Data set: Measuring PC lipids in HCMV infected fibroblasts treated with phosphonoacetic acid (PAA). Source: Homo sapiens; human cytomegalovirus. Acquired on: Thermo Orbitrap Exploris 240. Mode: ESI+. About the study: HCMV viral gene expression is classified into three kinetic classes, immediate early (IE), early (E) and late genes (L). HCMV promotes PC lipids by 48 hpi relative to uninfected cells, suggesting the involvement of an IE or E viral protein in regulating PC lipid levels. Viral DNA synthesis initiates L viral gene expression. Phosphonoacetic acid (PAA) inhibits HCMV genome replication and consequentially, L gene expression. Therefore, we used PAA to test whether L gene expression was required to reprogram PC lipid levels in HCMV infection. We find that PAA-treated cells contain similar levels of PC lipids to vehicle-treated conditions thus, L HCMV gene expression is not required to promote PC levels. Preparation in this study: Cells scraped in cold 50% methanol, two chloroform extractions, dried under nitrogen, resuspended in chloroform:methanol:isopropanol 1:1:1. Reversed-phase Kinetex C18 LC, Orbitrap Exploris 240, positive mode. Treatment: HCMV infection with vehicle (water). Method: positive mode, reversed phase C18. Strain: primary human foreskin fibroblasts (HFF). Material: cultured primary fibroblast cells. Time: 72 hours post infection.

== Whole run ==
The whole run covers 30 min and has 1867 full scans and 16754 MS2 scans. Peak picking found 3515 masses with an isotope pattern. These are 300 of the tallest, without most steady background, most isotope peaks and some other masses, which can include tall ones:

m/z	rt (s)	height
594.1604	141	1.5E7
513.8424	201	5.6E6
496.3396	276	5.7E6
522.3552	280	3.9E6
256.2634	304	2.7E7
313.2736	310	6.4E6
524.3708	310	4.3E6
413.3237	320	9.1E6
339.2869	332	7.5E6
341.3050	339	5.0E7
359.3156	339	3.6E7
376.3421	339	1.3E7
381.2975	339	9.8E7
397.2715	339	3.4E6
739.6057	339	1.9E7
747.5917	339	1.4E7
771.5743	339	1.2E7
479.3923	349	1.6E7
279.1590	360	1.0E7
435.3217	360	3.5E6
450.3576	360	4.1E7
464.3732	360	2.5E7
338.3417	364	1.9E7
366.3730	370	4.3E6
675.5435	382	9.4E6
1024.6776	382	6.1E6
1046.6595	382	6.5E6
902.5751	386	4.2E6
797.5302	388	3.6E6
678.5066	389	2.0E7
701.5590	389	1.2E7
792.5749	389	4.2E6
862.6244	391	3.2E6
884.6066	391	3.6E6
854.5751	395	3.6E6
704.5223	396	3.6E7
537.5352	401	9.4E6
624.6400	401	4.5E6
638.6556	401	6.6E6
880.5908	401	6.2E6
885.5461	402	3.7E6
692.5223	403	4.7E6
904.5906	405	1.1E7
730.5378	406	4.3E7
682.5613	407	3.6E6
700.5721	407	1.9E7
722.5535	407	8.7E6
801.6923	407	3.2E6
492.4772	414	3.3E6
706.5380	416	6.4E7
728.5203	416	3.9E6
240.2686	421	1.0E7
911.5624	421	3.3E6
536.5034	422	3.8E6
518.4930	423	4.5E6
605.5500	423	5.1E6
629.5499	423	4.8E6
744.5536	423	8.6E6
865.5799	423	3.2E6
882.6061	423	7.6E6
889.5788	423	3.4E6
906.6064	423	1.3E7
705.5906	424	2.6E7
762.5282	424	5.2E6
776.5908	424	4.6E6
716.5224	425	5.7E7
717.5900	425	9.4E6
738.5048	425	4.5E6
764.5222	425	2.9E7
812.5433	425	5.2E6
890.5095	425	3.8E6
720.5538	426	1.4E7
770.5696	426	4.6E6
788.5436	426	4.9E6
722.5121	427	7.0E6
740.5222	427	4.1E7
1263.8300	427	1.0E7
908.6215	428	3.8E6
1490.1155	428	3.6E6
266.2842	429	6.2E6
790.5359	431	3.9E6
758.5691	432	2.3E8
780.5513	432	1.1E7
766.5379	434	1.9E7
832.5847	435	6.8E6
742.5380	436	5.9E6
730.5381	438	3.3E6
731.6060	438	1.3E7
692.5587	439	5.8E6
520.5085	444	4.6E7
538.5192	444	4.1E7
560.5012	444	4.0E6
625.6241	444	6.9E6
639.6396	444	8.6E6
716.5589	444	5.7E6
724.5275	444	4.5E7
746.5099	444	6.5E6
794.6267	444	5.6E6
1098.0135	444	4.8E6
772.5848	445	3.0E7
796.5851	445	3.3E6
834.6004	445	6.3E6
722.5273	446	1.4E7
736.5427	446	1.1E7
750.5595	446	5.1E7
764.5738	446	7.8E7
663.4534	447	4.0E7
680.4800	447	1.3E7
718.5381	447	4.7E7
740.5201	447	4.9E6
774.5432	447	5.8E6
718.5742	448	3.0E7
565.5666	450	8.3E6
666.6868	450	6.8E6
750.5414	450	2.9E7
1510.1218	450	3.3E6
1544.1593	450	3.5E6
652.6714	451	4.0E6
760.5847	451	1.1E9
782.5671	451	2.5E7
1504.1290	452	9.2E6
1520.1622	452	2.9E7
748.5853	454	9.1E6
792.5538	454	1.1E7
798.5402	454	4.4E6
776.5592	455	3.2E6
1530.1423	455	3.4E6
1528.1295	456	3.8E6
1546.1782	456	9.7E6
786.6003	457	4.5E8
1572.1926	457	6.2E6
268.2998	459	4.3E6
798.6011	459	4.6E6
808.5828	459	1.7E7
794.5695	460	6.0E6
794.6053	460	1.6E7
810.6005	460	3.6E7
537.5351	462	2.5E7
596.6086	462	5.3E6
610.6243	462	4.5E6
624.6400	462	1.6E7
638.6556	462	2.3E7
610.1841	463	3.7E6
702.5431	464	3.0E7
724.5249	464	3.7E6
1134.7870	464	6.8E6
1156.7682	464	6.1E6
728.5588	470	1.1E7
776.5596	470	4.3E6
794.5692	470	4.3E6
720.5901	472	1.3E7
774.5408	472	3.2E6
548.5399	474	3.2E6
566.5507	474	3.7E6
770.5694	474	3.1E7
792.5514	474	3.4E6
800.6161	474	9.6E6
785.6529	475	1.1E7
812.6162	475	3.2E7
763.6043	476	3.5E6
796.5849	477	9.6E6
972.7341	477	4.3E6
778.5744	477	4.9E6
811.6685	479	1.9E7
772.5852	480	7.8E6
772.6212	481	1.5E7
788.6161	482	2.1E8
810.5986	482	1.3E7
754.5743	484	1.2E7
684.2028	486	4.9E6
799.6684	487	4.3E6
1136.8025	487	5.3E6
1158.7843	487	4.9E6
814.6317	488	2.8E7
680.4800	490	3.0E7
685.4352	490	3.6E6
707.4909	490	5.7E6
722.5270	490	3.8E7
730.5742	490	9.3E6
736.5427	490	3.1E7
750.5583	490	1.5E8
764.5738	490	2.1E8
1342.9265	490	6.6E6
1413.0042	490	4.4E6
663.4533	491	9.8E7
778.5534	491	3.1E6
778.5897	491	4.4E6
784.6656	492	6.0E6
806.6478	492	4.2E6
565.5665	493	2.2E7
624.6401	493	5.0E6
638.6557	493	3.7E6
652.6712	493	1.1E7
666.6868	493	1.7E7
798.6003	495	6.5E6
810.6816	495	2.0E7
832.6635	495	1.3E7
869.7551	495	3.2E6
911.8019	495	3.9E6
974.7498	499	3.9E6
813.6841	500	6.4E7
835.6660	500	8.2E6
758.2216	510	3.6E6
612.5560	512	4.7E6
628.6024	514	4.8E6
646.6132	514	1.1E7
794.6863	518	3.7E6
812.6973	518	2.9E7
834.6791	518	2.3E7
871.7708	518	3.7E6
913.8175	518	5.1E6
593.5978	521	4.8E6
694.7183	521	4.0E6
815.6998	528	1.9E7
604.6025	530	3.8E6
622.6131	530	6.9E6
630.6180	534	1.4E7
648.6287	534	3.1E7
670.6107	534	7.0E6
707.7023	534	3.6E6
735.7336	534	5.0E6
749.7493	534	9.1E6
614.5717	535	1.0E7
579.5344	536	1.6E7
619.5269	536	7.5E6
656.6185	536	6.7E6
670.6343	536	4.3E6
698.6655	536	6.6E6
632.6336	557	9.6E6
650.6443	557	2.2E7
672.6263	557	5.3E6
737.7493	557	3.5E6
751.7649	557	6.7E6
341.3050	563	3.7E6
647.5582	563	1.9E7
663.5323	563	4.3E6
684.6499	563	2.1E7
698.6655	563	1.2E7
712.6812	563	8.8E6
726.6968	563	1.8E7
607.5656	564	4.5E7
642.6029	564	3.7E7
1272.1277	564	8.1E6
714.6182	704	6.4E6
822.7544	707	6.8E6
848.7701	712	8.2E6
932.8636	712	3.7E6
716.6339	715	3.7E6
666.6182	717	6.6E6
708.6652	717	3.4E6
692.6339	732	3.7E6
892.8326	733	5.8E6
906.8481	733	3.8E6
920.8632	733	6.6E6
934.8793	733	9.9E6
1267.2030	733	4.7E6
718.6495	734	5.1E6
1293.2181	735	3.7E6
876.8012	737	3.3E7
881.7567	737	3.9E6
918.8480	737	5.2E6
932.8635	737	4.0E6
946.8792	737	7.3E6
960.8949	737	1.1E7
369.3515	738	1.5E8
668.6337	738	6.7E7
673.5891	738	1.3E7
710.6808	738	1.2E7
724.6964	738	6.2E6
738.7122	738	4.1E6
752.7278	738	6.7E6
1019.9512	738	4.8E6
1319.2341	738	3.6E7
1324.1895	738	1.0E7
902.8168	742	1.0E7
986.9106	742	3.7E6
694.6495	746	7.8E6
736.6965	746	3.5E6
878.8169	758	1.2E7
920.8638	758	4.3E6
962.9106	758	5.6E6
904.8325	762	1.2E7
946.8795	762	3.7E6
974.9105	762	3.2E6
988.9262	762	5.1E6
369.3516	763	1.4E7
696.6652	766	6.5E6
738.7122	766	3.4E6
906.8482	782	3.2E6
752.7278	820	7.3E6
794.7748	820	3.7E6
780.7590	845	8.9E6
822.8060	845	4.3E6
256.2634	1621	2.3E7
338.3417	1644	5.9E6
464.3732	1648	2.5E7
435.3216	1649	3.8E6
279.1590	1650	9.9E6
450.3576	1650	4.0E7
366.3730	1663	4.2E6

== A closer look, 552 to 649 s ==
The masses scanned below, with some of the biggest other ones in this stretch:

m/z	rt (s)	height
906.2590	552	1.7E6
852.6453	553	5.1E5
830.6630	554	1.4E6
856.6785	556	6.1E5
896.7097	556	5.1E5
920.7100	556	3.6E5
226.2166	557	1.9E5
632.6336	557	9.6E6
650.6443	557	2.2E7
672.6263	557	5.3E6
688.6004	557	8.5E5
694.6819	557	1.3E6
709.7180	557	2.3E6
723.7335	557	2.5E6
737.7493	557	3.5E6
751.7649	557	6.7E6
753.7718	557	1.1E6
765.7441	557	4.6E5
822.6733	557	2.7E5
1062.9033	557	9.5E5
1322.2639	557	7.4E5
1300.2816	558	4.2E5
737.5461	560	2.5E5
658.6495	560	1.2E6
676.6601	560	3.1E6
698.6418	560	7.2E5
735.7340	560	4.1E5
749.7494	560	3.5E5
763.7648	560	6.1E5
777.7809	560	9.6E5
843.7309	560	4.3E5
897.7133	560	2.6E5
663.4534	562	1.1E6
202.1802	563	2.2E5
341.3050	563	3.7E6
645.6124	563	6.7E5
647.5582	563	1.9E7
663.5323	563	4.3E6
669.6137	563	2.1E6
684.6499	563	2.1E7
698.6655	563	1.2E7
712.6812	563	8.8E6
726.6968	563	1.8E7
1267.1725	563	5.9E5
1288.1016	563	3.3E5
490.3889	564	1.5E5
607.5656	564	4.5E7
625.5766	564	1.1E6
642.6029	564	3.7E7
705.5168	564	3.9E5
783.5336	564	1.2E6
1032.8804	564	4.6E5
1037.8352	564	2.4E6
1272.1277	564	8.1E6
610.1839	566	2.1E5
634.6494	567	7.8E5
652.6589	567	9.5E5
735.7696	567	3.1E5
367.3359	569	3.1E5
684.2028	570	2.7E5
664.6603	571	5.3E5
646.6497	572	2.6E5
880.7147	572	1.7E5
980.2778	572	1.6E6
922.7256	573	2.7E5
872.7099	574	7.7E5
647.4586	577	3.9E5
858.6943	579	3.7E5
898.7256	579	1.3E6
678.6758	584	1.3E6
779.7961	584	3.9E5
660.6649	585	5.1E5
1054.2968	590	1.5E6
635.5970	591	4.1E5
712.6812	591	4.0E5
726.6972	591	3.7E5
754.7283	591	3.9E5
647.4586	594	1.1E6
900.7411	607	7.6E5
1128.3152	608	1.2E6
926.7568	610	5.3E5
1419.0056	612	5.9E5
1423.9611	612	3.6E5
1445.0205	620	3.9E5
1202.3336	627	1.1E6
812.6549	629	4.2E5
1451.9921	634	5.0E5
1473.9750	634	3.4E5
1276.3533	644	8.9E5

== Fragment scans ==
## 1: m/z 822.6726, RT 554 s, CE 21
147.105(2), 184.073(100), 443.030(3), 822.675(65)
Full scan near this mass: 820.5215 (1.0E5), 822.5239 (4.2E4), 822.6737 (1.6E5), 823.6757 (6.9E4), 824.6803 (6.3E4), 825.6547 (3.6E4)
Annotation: Ion formula probably C47H94NNaO6P+. This ion alone may not settle the call.

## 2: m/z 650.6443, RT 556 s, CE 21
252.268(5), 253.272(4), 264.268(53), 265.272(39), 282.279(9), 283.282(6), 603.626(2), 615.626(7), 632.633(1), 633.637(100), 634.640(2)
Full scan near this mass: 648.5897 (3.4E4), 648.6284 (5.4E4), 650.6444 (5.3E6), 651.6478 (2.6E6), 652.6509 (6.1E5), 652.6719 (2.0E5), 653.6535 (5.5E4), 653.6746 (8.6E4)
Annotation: Assigned ions: 282.279 C18H36NO+, 264.268 C18H34N+, 252.268 C17H34N+. Level 3: Cer 18:1;O2/24:0 | C42H83NO3 | [M+H]+.

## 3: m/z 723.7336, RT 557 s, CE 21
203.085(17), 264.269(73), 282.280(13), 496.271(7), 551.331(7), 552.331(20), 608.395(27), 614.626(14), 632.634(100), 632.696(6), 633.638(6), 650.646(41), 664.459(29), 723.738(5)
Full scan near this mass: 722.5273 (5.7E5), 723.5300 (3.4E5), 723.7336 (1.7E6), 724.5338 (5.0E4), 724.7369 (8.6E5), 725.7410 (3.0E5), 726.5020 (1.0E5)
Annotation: Assigned product ions: 650.646 C42H84NO3+, 264.269 C18H34N+. Ion formula probably C46H95N2O3+.

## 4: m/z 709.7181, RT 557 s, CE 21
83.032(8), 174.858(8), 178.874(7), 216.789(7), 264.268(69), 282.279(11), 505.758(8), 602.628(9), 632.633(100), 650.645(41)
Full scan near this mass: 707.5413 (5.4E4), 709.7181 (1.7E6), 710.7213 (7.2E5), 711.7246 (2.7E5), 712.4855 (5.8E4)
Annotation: Losses from the precursor: C3H9N to 650.645. Fragments: 650.645 C42H84NO3+, 632.633 C42H82NO2+, 282.279 C18H36NO+, 264.268 C18H34N+. Tentatively the lipid Cer 45:1;O2 (C45H89NO3, [M+NH4]+).

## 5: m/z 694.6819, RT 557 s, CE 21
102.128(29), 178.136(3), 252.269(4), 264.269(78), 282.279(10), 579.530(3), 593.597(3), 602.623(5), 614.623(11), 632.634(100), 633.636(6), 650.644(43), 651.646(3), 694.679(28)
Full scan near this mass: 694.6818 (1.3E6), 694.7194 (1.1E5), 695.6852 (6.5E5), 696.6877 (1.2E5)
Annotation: Tentative formulas, best first: C43H88N3O3+, score 0.85. Under C43H88N3O3+: assigned ions: 632.634 C42H82NO2+, 264.269 C18H34N+.

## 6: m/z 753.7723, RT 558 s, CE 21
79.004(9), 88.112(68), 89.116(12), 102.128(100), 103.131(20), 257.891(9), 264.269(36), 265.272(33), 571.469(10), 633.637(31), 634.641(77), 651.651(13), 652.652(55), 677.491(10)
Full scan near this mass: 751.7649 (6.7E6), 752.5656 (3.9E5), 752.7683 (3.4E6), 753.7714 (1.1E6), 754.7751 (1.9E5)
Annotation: Unknown.

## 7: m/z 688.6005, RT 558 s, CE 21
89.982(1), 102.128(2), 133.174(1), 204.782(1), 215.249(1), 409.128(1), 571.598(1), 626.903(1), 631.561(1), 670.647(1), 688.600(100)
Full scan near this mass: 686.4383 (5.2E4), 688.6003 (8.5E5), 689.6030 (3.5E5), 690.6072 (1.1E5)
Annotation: Appears at about the same time as scan 2, and the two masses fit one molecule, C42H83NO3, as [M+H]+ there and [M+K]+ here. So this ion is probably C42H83KNO3+.

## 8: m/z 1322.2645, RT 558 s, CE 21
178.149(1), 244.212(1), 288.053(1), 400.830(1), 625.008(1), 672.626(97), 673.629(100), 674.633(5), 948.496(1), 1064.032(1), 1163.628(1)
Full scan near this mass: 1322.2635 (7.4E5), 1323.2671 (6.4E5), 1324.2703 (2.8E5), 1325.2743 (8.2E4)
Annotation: Comes out with scan 2, and together they fit one molecule, C42H83NO3, as [M+H]+ there and [2M+Na]+ here. So this ion is probably C84H166N2NaO6+.

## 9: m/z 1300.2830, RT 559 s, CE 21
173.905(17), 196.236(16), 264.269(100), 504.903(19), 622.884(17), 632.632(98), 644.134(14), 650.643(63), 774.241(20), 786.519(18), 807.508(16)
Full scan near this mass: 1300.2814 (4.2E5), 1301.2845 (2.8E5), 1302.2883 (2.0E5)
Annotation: Appears at about the same time as scan 2, and the two masses fit one molecule, C42H83NO3, as [M+H]+ there and [2M+H]+ here. So this ion is probably C84H167N2O6+.

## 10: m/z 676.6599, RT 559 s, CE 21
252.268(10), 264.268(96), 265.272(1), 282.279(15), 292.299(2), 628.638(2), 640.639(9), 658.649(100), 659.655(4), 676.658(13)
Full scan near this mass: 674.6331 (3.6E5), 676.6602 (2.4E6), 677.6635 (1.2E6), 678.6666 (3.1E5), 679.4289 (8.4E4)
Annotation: Fragments: 658.649 C44H84NO2+, 282.279 C18H36NO+, 264.268 C18H34N+. Lipid: Cer 18:1;O2/26:1 (C44H85NO3, [M+H]+).

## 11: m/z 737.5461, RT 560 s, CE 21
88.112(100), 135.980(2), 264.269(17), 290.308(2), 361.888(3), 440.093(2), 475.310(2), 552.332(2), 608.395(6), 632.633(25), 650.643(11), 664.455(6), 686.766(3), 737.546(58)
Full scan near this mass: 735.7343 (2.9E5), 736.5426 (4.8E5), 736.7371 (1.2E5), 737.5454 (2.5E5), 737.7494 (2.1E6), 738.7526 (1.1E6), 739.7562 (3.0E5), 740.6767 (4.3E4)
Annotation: Tentative formulas, best first: C45H73N2O6+, score 0.11. The spectrum may be mixed.

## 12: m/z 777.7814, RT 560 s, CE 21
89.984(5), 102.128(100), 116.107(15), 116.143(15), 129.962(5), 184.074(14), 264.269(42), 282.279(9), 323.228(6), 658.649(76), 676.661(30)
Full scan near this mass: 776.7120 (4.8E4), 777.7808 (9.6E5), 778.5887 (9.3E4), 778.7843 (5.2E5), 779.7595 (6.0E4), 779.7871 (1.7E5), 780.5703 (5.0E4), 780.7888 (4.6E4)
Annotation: Unknown.

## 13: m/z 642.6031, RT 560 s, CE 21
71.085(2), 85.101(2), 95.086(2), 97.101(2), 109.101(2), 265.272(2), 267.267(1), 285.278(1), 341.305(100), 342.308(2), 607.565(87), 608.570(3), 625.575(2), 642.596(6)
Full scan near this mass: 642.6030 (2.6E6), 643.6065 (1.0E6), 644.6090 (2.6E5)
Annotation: Assigned ions: 607.565 C39H75O4+, 341.305 C21H41O3+. Fragments are those of a diacylglycerol. Mass fits DG 18:0_18:0, C39H76O5, as [M+NH4]+. Branching and the place of the chain on the backbone are not determined.

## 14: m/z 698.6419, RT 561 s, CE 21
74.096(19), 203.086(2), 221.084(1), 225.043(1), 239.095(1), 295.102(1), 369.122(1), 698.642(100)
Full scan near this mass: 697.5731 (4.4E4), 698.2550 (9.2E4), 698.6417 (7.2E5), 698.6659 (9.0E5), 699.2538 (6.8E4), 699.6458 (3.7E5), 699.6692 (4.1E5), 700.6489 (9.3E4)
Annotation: Elutes with scan 10, and together they fit one molecule, C44H85NO3, as [M+H]+ there and [M+Na]+ here. Tentatively the lipid Cer 44:2;O2 (C44H85NO3, [M+Na]+). This ion alone may not settle the call. The spectrum may be mixed.

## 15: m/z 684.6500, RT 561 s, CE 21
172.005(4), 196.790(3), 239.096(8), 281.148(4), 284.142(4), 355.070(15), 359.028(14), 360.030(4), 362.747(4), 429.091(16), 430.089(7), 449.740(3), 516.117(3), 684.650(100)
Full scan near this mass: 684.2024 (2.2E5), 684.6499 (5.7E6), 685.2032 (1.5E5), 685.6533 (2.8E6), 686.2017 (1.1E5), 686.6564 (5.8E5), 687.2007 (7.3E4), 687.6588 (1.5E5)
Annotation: Ion formula probably C42H86NO5+. This scan alone may not settle the call.

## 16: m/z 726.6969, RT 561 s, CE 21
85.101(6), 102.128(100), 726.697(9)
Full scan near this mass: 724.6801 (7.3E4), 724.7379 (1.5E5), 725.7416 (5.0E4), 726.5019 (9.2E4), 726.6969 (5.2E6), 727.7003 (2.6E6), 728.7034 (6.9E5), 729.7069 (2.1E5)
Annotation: Ion formula probably C45H92NO5+.

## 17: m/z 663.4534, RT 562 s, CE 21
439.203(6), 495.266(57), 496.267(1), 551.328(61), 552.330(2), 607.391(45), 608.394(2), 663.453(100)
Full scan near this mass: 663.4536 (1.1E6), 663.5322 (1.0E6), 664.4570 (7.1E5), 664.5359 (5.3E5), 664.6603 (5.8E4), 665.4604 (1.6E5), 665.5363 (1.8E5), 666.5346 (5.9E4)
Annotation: Losses from the precursor: C4H8 to 607.391. Assigned product ions: 607.391 C38H56O4P+, 551.328 C34H48O4P+, 495.266 C30H40O4P+. Likely Tris(2,4-di-tert-butylphenyl)phosphate, CC(C)(C)c1ccc(OP(=O)(Oc2ccc(C(C)(C)C)cc2C(C)(C)C)Oc2ccc(C(C)(C)C)cc2C(C)(C)C)c(C(C)(C)C)c1 (C42H63O4P, [M+H]+). Class: Organic phosphoric acids and derivatives.
Chance of each structure for C42H63O4P [M+H]+:
- Tris(2,4-di-tert-butylphenyl)phosphate, CC(C)(C)c1ccc(OP(=O)(Oc2ccc(C(C)(C)C)cc2C(C)(C)C)Oc2ccc(C(C)(C)C)cc2C(C)(C)C)c(C(C)(C)C)c1 (0.81)
- other (0.19)

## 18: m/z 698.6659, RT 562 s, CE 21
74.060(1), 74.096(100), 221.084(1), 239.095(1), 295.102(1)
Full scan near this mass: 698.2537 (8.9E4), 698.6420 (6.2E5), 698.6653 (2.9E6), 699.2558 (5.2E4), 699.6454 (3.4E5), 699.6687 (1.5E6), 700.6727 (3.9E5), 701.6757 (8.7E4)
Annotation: Ion formula probably C43H88NO5+.

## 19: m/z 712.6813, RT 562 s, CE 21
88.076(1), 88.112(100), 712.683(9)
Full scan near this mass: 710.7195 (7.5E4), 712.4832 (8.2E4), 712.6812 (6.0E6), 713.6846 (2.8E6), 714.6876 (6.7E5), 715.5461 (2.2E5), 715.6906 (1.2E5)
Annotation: Ion formula probably C44H90NO5+. This scan alone may not settle the call.

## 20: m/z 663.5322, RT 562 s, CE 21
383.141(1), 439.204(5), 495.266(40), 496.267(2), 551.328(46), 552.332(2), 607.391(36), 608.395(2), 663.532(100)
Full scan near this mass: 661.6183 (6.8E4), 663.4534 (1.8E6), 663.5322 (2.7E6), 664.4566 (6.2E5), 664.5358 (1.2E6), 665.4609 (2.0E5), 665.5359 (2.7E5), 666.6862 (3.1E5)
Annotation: Comes out with scan 13, and together they fit one molecule, C39H76O5, as [M+NH4]+ there and [M+K]+ here. The ion is then C39H76KO5+.

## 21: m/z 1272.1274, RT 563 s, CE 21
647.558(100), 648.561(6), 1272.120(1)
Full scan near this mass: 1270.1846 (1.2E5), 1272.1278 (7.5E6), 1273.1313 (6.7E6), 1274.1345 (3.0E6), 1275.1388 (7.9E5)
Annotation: Appears at about the same time as scan 13, and together they fit one molecule, C39H76O5, as [M+NH4]+ there and [2M+Na]+ here. So this ion is probably C78H152NaO10+.

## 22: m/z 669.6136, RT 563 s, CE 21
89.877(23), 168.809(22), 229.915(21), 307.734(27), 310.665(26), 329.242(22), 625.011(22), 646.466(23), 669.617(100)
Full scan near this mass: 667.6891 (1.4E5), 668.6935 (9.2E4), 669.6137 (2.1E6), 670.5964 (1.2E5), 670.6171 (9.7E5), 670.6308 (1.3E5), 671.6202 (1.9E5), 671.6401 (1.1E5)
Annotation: Likely inorganic or metal-containing ion.

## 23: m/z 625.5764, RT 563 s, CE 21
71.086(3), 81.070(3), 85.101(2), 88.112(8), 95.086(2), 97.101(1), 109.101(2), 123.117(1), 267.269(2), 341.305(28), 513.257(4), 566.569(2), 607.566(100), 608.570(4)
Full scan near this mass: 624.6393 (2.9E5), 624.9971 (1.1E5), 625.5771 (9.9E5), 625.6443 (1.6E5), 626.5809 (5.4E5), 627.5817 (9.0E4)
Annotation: Elutes with scan 13, and together they fit one molecule, C39H76O5, as [M+NH4]+ there and [M+H]+ here. That would make the ion C39H77O5+.

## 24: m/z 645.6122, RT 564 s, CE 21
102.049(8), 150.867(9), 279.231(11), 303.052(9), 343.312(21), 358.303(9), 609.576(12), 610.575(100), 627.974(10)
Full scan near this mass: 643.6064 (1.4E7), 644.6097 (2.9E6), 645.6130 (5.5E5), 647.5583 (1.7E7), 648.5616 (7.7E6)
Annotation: Likely inorganic or metal-containing ion.

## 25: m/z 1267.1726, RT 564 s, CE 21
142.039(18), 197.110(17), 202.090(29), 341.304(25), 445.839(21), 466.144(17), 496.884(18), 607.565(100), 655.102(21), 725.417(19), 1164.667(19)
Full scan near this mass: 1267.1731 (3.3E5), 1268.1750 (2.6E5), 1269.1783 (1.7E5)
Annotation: Appears at about the same time as scan 13, and the two masses fit one molecule, C39H76O5, as [M+NH4]+ there and [2M+NH4]+ here. That would make the ion C78H156NO10+.

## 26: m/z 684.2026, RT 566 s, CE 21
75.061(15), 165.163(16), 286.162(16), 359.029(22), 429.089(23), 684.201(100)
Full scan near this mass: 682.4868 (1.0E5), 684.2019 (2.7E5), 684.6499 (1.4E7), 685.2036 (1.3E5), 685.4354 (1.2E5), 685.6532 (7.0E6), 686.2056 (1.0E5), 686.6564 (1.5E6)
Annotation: Likely siloxane background ion. This scan alone may not settle the call. The spectrum may be mixed.

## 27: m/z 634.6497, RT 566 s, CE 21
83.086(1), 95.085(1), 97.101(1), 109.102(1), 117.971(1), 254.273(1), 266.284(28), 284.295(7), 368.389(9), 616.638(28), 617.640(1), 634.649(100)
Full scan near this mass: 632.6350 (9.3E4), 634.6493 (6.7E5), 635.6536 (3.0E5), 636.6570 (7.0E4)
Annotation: Fragment formulas: 616.638 C42H82NO+, 368.389 C24H50NO+, 284.295 C18H38NO+, 266.284 C18H36N+. The ion is C42H84NO2+.

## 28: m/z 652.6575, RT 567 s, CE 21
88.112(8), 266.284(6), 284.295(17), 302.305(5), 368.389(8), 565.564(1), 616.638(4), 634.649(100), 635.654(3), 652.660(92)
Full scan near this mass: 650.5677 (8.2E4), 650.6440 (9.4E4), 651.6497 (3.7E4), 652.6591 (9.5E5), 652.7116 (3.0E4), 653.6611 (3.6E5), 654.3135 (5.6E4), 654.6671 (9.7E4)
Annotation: Assigned product ions: 634.649 C42H84NO2+, 284.295 C18H38NO+. Likely the lipid Cer 42:0;O2 (C42H85NO3, [M+H]+).

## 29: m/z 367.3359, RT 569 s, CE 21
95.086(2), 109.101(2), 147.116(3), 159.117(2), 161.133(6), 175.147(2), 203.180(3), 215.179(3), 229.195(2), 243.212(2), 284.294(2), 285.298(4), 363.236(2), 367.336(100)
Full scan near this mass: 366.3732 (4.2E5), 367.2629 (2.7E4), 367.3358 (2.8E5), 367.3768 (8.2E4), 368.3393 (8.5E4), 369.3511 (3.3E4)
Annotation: Assigned ions: 215.179 C16H23+, 203.180 C15H23+, 175.147 C13H19+, 161.133 C12H17+, 147.116 C11H15+, 95.086 C7H11+. The ion is C27H43+. Class: Steroids and steroid derivatives.
Chance of each structure for C27H44O [M+H-H2O]+:
- Previtamin D3, CC1=C(C=CC2=CCCC3(C)C2CCC3C(C)CCCC(C)C)CC(O)CC1 (0.13)
- other (0.87)

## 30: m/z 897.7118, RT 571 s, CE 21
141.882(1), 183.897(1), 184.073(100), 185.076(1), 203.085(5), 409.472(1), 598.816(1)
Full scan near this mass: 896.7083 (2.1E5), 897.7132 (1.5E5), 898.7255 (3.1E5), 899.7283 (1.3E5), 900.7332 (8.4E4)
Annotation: Tentatively the lipid PC 44:3 (C52H98NO8P, [M+H]+). The selected precursor is its M+1 isotope peak.

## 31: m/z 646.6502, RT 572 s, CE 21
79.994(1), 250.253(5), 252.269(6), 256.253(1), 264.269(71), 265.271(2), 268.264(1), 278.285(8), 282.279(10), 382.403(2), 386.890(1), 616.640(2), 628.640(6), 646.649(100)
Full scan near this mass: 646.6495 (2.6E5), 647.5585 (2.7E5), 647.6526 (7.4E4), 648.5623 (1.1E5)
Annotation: Assigned product ions: 282.279 C18H36NO+, 278.285 C19H36N+, 264.269 C18H34N+. The ion is C43H84NO2+. Class: Sphingolipids.

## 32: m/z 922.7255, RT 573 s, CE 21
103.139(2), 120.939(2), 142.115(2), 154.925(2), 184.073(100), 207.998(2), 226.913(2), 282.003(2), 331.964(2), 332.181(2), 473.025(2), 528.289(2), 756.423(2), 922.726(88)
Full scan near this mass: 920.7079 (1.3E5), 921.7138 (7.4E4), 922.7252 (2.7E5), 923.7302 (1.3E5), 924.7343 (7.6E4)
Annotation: [M+H]+ of PC 46:4, C54H100NO8P (rule-based lipid annotation). Sum composition; the individual chains are not resolved.

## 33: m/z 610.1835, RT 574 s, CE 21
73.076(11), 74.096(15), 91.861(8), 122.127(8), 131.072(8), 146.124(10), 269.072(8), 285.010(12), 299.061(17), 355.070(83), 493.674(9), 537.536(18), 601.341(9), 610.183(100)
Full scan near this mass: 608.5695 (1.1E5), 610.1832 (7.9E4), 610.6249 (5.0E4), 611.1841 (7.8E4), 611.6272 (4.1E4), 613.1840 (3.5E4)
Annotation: Unassigned.

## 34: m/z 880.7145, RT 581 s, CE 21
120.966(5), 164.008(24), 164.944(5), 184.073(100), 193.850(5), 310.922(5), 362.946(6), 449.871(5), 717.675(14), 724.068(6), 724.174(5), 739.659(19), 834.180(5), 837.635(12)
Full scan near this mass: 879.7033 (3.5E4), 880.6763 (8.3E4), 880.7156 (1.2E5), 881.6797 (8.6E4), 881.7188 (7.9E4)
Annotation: Assigned ions: 739.659 C49H87O4+, 717.675 C47H89O4+, 184.073 C5H15NO4P+. [M+H]+ of PC O-44:4, C52H98NO7P (rule-based lipid annotation). Sum composition; the individual chains are not resolved.

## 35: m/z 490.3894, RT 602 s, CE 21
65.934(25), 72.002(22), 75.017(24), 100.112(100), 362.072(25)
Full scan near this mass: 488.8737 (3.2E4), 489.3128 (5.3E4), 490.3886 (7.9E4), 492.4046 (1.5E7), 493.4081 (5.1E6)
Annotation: Ion formula probably C30H52NO4+.

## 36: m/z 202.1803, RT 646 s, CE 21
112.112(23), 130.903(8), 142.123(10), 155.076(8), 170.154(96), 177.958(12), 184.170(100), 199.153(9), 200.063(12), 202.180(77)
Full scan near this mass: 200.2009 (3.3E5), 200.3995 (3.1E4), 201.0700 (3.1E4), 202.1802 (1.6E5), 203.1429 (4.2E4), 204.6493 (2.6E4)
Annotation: Assigned ions: 184.170 C11H22NO+, 170.154 C10H20NO+, 142.123 C8H16NO+, 112.112 C7H14N+. Ion C11H24NO2+, likely [M+H]+ of C11H23NO2; structure open.
Chance of each structure for C11H23NO2 [M+H]+:
- 11-aminoundecanoicacid, NCCCCCCCCCCC(=O)O (0.11)
- other (0.89)

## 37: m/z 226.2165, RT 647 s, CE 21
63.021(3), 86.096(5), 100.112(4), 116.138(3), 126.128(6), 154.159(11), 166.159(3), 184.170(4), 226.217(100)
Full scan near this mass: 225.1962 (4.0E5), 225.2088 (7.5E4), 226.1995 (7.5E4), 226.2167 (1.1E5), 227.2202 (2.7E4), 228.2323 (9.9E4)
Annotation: Ion formula probably C14H28NO+.

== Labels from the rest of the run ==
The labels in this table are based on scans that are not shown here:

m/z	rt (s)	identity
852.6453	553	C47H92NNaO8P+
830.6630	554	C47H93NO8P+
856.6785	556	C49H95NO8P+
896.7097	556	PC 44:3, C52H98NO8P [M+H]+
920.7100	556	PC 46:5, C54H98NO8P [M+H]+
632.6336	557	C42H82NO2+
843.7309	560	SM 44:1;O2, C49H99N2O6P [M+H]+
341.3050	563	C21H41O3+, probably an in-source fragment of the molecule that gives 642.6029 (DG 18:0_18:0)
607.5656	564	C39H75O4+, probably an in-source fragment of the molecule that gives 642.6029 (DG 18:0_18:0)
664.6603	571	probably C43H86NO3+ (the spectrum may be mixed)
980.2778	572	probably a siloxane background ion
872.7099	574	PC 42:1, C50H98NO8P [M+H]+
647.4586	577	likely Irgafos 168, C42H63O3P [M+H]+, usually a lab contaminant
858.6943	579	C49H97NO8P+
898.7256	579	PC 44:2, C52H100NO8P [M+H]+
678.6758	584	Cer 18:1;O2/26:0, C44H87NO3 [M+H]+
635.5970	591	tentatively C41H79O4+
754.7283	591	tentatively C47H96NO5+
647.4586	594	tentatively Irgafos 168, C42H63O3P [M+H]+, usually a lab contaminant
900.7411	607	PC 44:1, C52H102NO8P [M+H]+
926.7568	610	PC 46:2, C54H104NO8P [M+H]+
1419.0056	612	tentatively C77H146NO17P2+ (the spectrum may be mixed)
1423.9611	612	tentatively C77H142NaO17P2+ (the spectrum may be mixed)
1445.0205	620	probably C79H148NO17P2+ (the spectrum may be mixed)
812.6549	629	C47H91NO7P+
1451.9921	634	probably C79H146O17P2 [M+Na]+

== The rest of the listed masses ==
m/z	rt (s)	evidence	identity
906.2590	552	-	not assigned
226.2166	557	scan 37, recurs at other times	tentatively C14H28NO+ (perhaps background, or a peak's tail)
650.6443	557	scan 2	Cer 18:1;O2/24:0, C42H83NO3 [M+H]+
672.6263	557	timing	probably [M+Na]+ of the molecule that gives 650.6443 (Cer 18:1;O2/24:0)
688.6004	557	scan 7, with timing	probably [M+K]+ of the molecule that gives 650.6443 (Cer 18:1;O2/24:0)
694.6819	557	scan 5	not assigned
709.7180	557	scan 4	tentatively Cer 45:1;O2, C45H89NO3 [M+NH4]+
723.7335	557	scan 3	tentatively C46H95N2O3+
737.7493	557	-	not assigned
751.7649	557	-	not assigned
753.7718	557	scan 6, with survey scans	probably an isotope peak of 751.7649
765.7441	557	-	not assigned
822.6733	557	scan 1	tentatively C47H94NNaO6P+
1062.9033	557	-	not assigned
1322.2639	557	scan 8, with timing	probably [2M+Na]+ of the molecule that gives 650.6443 (Cer 18:1;O2/24:0)
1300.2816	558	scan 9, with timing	probably [2M+H]+ of the molecule that gives 650.6443 (Cer 18:1;O2/24:0)
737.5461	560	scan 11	not assigned
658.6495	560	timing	probably [M+H-H2O]+ of the molecule that gives 676.6601 (Cer 18:1;O2/26:1)
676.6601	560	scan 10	Cer 18:1;O2/26:1, C44H85NO3 [M+H]+
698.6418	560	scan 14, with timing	probably [M+Na]+ of the molecule that gives 676.6601 (Cer 18:1;O2/26:1)
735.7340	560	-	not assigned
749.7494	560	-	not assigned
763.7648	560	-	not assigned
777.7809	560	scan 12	not assigned
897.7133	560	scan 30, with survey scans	probably an isotope peak of 896.7097
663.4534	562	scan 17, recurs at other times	likely Tris(2,4-di-tert-butylphenyl)phosphate, C42H63O4P [M+H]+, usually a lab contaminant (perhaps background, or a peak's tail)
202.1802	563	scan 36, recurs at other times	probably C11H23NO2 [M+H]+ (perhaps background, or a peak's tail)
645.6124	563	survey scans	probably an isotope peak of 642.6029
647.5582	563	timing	probably [M+Na]+ of the molecule that gives 642.6029 (DG 18:0_18:0)
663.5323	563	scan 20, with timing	probably [M+K]+ of the molecule that gives 642.6029 (DG 18:0_18:0)
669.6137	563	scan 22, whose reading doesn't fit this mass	not assigned
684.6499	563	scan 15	tentatively C42H86NO5+
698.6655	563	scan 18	tentatively C43H88NO5+
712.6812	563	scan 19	tentatively C44H90NO5+
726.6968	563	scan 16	tentatively C45H92NO5+
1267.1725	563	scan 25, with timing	probably [2M+NH4]+ of the molecule that gives 642.6029 (DG 18:0_18:0)
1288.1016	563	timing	probably [2M+K]+ of the molecule that gives 642.6029 (DG 18:0_18:0)
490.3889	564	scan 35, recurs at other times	tentatively C30H52NO4+ (perhaps background, or a peak's tail)
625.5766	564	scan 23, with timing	probably [M+H]+ of the molecule that gives 642.6029 (DG 18:0_18:0)
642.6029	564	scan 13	DG 18:0_18:0, C39H76O5 [M+NH4]+
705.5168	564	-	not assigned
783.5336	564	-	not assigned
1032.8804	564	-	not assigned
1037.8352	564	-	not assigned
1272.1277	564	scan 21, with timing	probably [2M+Na]+ of the molecule that gives 642.6029 (DG 18:0_18:0)
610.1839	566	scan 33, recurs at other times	not assigned (perhaps background, or a peak's tail)
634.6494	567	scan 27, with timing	probably [M+H-H2O]+ of the molecule that gives 652.6589 (likely Cer 42:0;O2)
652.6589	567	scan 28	likely Cer 42:0;O2, C42H85NO3 [M+H]+
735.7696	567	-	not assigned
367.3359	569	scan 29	C27H43+
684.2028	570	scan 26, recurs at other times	probably a siloxane background ion (perhaps background, or a peak's tail)
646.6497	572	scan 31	C43H84NO2+
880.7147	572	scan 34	PC O-44:4, C52H98NO7P [M+H]+
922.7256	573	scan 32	PC 46:4, C54H100NO8P [M+H]+
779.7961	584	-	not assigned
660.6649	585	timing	probably [M+H-H2O]+ of the molecule that gives 678.6758 (Cer 18:1;O2/26:0)
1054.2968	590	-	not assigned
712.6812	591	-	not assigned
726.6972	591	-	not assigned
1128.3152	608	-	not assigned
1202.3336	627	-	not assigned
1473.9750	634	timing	probably [M+2Na-H]+ of the molecule that gives 1451.9921 (C79H146O17P2)
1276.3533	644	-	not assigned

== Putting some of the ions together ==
- At 557 s, 5 masses probably come from one molecule, Cer 18:1;O2/24:0 (C42H83NO3): 650.6443 [M+H]+, 672.6263 [M+Na]+, 688.6004 [M+K]+, 1300.2816 [2M+H]+ and 1322.2639 [2M+Na]+.
- At 560 s, 3 masses probably come from one molecule, Cer 18:1;O2/26:1 (C44H85NO3): 676.6601 [M+H]+, 698.6418 [M+Na]+ and 658.6495 [M+H-H2O]+.
- At 564 s, 9 masses probably come from one molecule, DG 18:0_18:0 (C39H76O5): 642.6029 [M+NH4]+, 625.5766 [M+H]+, 647.5582 [M+Na]+, 663.5323 [M+K]+, 1272.1277 [2M+Na]+, 1267.1725 [2M+NH4]+, 1288.1016 [2M+K]+, 341.3050 fragment and 607.5656 fragment.
- At 567 s, 2 masses probably come from one molecule, likely Cer 42:0;O2 (C42H85NO3): 652.6589 [M+H]+ and 634.6494 [M+H-H2O]+.
- At 584 s, 2 masses probably come from one molecule, Cer 18:1;O2/26:0 (C44H87NO3): 678.6758 [M+H]+ and 660.6649 [M+H-H2O]+.
- At 634 s, 2 masses probably come from one molecule, C79H146O17P2: 1451.9921 [M+Na]+ and 1473.9750 [M+2Na-H]+.